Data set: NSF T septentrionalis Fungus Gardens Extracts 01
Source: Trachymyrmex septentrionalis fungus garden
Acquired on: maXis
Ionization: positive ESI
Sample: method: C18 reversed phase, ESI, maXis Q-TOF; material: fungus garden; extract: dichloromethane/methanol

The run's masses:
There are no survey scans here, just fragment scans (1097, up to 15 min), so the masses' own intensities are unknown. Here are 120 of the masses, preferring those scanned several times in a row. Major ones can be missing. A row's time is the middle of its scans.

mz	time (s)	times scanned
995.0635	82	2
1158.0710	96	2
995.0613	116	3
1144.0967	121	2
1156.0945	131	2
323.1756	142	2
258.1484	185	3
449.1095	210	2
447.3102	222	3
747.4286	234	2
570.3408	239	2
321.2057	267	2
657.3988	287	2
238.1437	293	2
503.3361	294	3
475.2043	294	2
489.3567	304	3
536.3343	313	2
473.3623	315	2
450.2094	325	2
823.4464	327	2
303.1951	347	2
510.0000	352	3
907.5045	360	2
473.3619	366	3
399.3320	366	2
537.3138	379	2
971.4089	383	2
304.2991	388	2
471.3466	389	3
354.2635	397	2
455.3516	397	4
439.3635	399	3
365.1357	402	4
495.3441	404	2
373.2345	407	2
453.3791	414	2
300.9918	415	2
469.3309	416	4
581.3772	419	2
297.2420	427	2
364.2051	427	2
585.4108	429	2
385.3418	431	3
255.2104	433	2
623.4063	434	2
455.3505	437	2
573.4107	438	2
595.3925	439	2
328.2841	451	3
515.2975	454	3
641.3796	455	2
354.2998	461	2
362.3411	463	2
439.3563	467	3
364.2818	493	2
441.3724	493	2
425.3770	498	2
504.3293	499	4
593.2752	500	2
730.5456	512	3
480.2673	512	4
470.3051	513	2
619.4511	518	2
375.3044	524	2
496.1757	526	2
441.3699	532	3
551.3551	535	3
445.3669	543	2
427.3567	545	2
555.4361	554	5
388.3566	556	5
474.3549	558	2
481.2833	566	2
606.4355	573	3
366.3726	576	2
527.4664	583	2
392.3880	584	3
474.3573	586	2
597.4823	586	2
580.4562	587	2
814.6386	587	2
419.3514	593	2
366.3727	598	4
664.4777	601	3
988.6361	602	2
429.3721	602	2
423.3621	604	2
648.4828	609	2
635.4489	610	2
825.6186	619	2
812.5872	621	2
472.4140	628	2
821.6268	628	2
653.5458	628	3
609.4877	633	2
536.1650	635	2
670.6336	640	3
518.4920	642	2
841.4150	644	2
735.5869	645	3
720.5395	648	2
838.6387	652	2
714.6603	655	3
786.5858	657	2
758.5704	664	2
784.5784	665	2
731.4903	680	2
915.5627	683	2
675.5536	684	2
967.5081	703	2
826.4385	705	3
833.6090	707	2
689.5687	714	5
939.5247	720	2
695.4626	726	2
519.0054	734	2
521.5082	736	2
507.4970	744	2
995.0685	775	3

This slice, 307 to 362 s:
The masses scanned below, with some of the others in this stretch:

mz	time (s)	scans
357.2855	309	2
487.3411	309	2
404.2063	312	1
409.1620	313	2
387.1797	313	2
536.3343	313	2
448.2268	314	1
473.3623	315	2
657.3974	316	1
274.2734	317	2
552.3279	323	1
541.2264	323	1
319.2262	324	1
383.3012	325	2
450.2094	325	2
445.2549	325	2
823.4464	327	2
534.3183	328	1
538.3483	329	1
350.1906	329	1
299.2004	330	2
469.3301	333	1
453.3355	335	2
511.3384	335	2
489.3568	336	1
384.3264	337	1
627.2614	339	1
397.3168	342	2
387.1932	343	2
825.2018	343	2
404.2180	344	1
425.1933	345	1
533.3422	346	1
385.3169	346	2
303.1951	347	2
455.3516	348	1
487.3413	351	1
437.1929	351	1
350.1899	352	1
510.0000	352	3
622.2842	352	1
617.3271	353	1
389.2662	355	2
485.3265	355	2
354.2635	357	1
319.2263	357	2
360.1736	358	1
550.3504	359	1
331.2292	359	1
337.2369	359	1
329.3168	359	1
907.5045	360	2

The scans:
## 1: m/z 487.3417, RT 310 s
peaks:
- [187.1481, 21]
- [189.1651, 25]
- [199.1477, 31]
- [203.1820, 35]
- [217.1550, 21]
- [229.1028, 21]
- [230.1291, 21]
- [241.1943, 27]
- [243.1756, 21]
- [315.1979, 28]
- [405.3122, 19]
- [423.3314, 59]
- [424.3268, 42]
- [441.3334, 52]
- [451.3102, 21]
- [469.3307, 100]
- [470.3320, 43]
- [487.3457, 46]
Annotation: Ion formula C30H47O5+; adduct and structure open.

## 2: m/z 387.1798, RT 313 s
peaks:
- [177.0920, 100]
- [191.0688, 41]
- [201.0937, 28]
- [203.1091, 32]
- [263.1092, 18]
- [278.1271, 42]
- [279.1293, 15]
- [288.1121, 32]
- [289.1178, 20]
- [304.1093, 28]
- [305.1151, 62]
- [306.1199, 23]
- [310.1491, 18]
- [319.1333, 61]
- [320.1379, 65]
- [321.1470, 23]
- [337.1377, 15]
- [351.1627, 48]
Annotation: Tentative composition C22H27O6+. A better scan would help confirm this.

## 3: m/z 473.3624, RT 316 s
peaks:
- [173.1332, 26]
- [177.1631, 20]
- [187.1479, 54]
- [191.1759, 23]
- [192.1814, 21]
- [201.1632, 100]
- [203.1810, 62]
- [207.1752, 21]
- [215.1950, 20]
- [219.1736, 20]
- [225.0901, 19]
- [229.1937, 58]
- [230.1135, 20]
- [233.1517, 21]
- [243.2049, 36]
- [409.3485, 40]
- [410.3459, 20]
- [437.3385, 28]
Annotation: Ion formula C30H49O4+; adduct and structure open.

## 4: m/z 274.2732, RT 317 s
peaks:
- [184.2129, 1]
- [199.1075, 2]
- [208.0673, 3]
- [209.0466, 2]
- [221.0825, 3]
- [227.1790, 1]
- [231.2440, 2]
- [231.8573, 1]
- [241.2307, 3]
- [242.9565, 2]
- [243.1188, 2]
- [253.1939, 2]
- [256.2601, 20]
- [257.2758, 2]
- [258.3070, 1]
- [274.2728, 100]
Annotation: Ion formula C16H36NO2+; adduct and structure open. A better scan would help confirm this.

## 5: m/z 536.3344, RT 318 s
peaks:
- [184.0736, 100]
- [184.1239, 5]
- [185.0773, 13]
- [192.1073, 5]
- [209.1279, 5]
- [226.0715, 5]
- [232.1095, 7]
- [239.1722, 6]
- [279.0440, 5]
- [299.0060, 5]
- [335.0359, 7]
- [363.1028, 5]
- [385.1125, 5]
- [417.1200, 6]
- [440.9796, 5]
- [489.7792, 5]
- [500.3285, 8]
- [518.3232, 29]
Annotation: C26H51NO8P+; most likely C26H50NO8P as [M+H]+. No structure assigned.
Peak assignments: 518.3232 C26H49NO7P+ loss of H2O; 232.1095 C10H19NO3P+; 226.0715 C10H12NO5+; 184.0736 C5H15NO4P+

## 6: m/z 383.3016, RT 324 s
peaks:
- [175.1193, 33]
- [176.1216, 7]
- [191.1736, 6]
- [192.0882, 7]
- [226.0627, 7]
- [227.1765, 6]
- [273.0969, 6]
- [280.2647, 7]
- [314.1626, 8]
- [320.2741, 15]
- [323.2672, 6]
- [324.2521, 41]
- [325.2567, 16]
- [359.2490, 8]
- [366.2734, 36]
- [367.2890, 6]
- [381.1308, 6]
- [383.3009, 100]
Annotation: Tentative composition C20H39N4O3+.

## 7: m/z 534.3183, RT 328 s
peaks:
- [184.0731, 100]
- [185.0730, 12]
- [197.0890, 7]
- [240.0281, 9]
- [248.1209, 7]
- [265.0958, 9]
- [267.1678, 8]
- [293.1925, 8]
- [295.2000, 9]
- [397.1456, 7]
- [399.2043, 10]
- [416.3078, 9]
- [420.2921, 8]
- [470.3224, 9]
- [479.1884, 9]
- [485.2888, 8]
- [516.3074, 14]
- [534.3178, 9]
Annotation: Ion formula C26H49NO8P+; adduct and structure open. Likely class: Glycerophospholipids.
Peak assignments: 534.3178 C26H49NO8P+ (precursor); 516.3074 C26H47NO7P+ loss of H2O; 184.0731 C5H15NO4P+

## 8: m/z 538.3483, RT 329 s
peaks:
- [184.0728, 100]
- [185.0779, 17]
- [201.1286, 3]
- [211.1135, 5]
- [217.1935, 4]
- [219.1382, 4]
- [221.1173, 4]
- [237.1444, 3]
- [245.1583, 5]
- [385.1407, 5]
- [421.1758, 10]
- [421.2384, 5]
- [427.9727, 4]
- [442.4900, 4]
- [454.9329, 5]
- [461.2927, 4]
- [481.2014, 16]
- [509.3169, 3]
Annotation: C26H53NO8P+; most likely C26H52NO8P as [M+H]+. No structure assigned.
Peak assignments: 184.0728 C5H15NO4P+

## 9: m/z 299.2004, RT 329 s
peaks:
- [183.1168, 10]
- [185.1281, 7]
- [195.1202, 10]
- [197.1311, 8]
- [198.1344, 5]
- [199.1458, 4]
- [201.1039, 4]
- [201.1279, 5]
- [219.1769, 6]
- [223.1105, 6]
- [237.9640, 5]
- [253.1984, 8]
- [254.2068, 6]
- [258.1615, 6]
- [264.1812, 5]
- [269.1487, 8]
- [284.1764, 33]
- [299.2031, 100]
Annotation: Formula candidates: C20H27O2+, score 0.38.

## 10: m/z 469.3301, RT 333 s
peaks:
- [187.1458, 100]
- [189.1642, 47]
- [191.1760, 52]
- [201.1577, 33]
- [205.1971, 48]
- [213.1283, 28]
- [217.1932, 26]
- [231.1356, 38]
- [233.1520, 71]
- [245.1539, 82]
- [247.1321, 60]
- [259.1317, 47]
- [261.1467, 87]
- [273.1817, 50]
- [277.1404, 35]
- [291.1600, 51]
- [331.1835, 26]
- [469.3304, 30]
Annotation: Tentative composition C30H45O4+.

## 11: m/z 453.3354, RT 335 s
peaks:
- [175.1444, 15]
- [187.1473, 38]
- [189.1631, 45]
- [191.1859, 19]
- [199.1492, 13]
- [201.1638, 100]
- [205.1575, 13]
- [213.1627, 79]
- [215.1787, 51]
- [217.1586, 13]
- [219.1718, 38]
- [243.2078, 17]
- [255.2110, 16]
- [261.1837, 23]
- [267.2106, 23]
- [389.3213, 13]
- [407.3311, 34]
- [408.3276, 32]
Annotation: Ion formula C30H45O3+; adduct and structure open.
Peak assignments: 407.3311 C29H43O+ loss of CH2O2; 389.3213 C29H41+ loss of CH2O2 + H2O; 267.2106 C20H27+ loss of C10H18O3; 261.1837 C17H25O2+ loss of C13H20O; 255.2110 C19H27+ loss of C11H18O3; 217.1586 C15H21O+; 215.1787 C16H23+; 213.1627 C16H21+; 201.1638 C15H21+; 189.1631 C14H21+; 187.1473 C14H19+

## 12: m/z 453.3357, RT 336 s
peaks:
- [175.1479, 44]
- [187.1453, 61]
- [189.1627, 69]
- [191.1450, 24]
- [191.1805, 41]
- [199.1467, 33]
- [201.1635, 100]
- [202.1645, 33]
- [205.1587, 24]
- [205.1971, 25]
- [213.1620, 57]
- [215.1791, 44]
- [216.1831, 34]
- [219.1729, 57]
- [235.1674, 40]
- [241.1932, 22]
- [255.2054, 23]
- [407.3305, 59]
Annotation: Ion formula C30H45O3+; adduct and structure open. A better scan would help confirm this.

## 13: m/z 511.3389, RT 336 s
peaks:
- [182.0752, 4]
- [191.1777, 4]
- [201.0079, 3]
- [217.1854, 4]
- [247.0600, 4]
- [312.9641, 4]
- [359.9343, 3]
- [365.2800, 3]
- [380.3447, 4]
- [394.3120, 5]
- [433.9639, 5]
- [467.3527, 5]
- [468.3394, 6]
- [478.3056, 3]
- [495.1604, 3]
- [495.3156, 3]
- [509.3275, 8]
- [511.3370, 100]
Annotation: Tentative composition C30H48NaO5+.

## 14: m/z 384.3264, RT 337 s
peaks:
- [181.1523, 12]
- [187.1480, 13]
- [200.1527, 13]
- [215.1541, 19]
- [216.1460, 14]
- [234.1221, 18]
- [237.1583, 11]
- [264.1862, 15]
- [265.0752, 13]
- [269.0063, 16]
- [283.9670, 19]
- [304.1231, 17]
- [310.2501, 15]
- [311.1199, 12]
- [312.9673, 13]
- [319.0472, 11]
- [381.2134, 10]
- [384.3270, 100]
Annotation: Tentative composition C26H42NO+. A better scan would help confirm this. Some main peaks are unassigned, so the spectrum may be mixed.

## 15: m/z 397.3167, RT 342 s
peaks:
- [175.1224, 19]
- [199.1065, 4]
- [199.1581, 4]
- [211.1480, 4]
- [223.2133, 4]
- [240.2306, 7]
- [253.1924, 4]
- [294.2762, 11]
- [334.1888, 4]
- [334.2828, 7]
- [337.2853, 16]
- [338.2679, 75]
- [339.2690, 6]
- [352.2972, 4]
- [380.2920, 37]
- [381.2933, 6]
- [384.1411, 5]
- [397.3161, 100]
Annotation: C21H41N4O3+; most likely C21H40N4O3 as [M+H]+. No structure assigned.
Peak assignments: 397.3161 C21H41N4O3+ (precursor); 380.2920 C21H38N3O3+ loss of NH3; 352.2972 C20H38N3O2+ loss of CH3NO; 338.2679 C20H36NO3+ loss of CH5N3; 337.2853 C20H37N2O2+ loss of CH4N2O; 211.1480 C16H19+; 175.1224 C11H15N2+

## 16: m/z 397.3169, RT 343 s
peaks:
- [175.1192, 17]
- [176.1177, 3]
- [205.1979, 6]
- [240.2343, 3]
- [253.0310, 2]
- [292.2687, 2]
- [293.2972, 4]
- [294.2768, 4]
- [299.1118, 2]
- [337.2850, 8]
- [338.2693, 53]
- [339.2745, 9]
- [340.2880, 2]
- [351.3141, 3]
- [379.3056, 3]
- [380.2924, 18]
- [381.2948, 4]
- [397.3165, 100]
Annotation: Tentative composition C21H41N4O3+. Another ion of the same compound would help confirm this.
Peak assignments: 397.3165 C21H41N4O3+ (precursor); 379.3056 C21H39N4O2+ loss of H2O; 338.2693 C20H36NO3+ loss of CH5N3; 337.2850 C20H37N2O2+ loss of CH4N2O; 176.1177 C10H14N3+; 175.1192 C6H15N4O2+

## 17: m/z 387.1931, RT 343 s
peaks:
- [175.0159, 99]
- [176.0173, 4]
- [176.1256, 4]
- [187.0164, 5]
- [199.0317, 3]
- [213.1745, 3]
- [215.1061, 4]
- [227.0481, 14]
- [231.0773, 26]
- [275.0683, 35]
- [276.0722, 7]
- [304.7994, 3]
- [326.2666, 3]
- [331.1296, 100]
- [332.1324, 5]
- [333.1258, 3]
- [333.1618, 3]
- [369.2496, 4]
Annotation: Tentative composition C19H32O6P+.
Peak assignments: 331.1296 C15H24O6P+ loss of C4H8; 275.0683 C11H16O6P+ loss of C8H16; 231.0773 C10H16O4P+ loss of C9H16O2; 175.0159 C6H8O4P+
Ranked candidates for C19H31O6P [M+H]+: 0.18 CC(C)(C)c1ccc(OP2(=O)OCC(CO)(CO)CO2)c(C(C)(C)C)c1 (in silico); 0.82 something else

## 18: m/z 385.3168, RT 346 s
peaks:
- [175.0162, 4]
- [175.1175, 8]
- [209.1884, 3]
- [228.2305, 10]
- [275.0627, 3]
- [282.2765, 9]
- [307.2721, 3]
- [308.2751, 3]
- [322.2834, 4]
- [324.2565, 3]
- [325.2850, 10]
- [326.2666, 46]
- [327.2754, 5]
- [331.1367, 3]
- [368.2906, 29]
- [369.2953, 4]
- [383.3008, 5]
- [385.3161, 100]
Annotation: [M+H]+ of C20H40N4O3; a weak lead is C14:0 N-Acyl Arginine, CCCCCCCCCCCCCC(=O)NC(CCCN=C(N)N)C(=O)O or something close to it.
Peak assignments: 385.3161 C20H41N4O3+ (precursor); 368.2906 C20H38N3O3+ loss of NH3; 327.2754 C17H35N4O2+ loss of C3H6O; 325.2850 C19H37N2O2+ loss of CH4N2O

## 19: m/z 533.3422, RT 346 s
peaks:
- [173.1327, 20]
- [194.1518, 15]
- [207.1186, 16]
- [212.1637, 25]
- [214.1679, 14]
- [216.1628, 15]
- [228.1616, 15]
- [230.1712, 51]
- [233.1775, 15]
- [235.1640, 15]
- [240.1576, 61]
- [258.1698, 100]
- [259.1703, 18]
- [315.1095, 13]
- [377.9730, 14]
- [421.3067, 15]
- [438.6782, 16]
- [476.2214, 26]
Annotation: Tentative composition C26H49N2O9+.

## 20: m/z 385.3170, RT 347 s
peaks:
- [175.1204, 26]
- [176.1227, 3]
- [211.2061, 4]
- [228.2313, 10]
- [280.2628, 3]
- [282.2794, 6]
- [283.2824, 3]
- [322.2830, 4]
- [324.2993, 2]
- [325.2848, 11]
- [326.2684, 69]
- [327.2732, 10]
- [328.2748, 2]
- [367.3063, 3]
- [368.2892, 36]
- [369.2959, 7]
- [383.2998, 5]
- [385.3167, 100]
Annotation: [M+H]+ of C20H40N4O3; a weak lead is C14:0 N-Acyl Arginine, CCCCCCCCCCCCCC(=O)NC(CCCN=C(N)N)C(=O)O or something close to it.
Peak assignments: 385.3167 C20H41N4O3+ (precursor); 368.2892 C20H38N3O3+ loss of NH3; 326.2684 C19H36NO3+ loss of CH5N3; 325.2848 C19H37N2O2+ loss of CH4N2O; 282.2794 C18H36NO+ loss of C2H5N3O2; 280.2628 C18H34NO+ loss of C2H7N3O2; 228.2313 C14H30NO+ loss of C6H11N3O2; 211.2061 C14H27O+ loss of C6H14N4O2

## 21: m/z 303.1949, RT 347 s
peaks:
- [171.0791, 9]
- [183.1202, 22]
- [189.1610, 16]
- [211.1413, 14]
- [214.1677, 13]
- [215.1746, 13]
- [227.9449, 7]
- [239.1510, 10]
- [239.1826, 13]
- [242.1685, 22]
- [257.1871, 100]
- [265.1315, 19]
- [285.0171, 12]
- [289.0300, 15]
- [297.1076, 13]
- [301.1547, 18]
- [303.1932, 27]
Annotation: Ion formula C19H27O3+; adduct and structure open. A better scan would help confirm this. Some main peaks are unassigned, so the spectrum may be mixed.

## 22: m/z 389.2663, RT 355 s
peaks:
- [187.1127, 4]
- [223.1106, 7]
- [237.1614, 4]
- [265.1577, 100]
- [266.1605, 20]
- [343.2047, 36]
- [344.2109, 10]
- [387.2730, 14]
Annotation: Tentative composition C27H34NO+. What was isolated is the M+1 isotope of that ion.

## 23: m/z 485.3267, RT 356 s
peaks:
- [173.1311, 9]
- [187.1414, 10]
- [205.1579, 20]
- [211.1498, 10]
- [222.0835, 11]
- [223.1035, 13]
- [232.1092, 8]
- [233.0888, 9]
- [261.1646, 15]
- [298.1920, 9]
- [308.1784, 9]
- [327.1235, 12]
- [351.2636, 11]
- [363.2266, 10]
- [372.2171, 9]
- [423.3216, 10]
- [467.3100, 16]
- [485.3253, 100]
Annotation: Tentative composition C30H45O5+.

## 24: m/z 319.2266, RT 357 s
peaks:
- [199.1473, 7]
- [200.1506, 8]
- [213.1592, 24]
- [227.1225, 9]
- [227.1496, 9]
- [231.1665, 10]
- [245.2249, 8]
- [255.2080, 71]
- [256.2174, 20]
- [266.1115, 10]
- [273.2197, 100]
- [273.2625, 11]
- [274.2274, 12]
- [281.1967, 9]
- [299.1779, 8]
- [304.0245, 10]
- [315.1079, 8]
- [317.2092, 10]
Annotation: Ion formula C20H31O3+; adduct and structure open. A better scan would help confirm this.

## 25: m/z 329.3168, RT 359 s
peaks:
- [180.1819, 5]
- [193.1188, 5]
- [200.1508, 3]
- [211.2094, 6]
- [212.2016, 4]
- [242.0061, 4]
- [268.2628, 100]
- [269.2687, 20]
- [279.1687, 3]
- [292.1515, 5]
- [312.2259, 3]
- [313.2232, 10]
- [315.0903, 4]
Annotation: Ion formula C19H41N2O2+; adduct and structure open. A better scan would help confirm this.
Peak assignments: 268.2628 C17H34NO+ loss of C2H7NO
Ranked candidates for C19H40N2O2 [M+H]+: 0.28 N,N-dimethyl-3-(tetradecanoylamino)propan-1-amine oxide, CCCCCCCCCCCCCC(=O)NCCC[N+](C)(C)[O-]; 0.72 something else

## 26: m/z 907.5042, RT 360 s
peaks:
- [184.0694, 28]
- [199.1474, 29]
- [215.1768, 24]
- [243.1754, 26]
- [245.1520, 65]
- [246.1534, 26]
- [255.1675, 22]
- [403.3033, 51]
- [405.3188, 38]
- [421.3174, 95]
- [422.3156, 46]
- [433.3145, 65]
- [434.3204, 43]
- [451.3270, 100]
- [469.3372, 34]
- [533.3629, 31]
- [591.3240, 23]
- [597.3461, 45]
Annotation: C48H75O16+; most likely C48H74O16 as [M+H]+. No structure assigned.
Peak assignments: 597.3461 C28H53O13+; 591.3240 C25H51O15+; 533.3629 C35H49O4+; 469.3372 C23H49O9+; 451.3270 C23H47O8+; 433.3145 C23H45O7+; 422.3156 C29H42O2+•; 421.3174 C22H45O7+; 405.3188 C22H45O6+; 403.3033 C22H43O6+; 199.1474 C15H19+

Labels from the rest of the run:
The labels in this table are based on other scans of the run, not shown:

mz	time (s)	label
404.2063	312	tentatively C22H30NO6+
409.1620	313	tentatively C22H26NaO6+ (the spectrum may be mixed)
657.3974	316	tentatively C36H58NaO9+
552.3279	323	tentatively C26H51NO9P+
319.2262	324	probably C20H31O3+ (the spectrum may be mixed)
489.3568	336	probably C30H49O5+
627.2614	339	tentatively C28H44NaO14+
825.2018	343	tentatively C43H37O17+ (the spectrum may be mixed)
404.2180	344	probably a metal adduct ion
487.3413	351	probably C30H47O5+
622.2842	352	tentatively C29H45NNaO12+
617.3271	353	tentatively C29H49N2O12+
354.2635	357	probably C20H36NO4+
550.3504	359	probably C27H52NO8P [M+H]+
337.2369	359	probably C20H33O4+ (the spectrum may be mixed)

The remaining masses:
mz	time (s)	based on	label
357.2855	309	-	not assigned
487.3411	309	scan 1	probably C30H47O5+
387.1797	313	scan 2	tentatively C22H27O6+
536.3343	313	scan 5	probably C26H50NO8P [M+H]+
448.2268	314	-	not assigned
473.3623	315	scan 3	probably C30H49O4+
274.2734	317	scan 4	probably C16H36NO2+
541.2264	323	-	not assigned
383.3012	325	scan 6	tentatively C20H39N4O3+
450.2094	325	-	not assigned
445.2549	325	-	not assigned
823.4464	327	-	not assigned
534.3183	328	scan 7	C26H49NO8P+
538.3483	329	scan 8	probably C26H52NO8P [M+H]+
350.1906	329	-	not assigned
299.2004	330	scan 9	not assigned
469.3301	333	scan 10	tentatively C30H45O4+
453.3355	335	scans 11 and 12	C30H45O3+
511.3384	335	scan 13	tentatively C30H48NaO5+
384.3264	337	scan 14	tentatively C26H42NO+ (the spectrum may be mixed)
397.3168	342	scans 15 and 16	probably C21H40N4O3 [M+H]+
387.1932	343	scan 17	tentatively C19H32O6P+
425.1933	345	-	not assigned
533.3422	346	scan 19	tentatively C26H49N2O9+
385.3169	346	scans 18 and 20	tentatively C14:0 N-Acyl Arginine or an isomer, C20H40N4O3 [M+H]+
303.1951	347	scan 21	probably C19H27O3+ (the spectrum may be mixed)
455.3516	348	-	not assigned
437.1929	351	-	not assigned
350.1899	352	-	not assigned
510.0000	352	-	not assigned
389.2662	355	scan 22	perhaps an isotope peak of C27H34NO+
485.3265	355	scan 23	tentatively C30H45O5+
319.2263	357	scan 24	probably C20H31O3+
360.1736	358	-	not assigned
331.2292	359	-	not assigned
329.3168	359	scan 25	probably C19H41N2O2+
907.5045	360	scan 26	probably C48H74O16 [M+H]+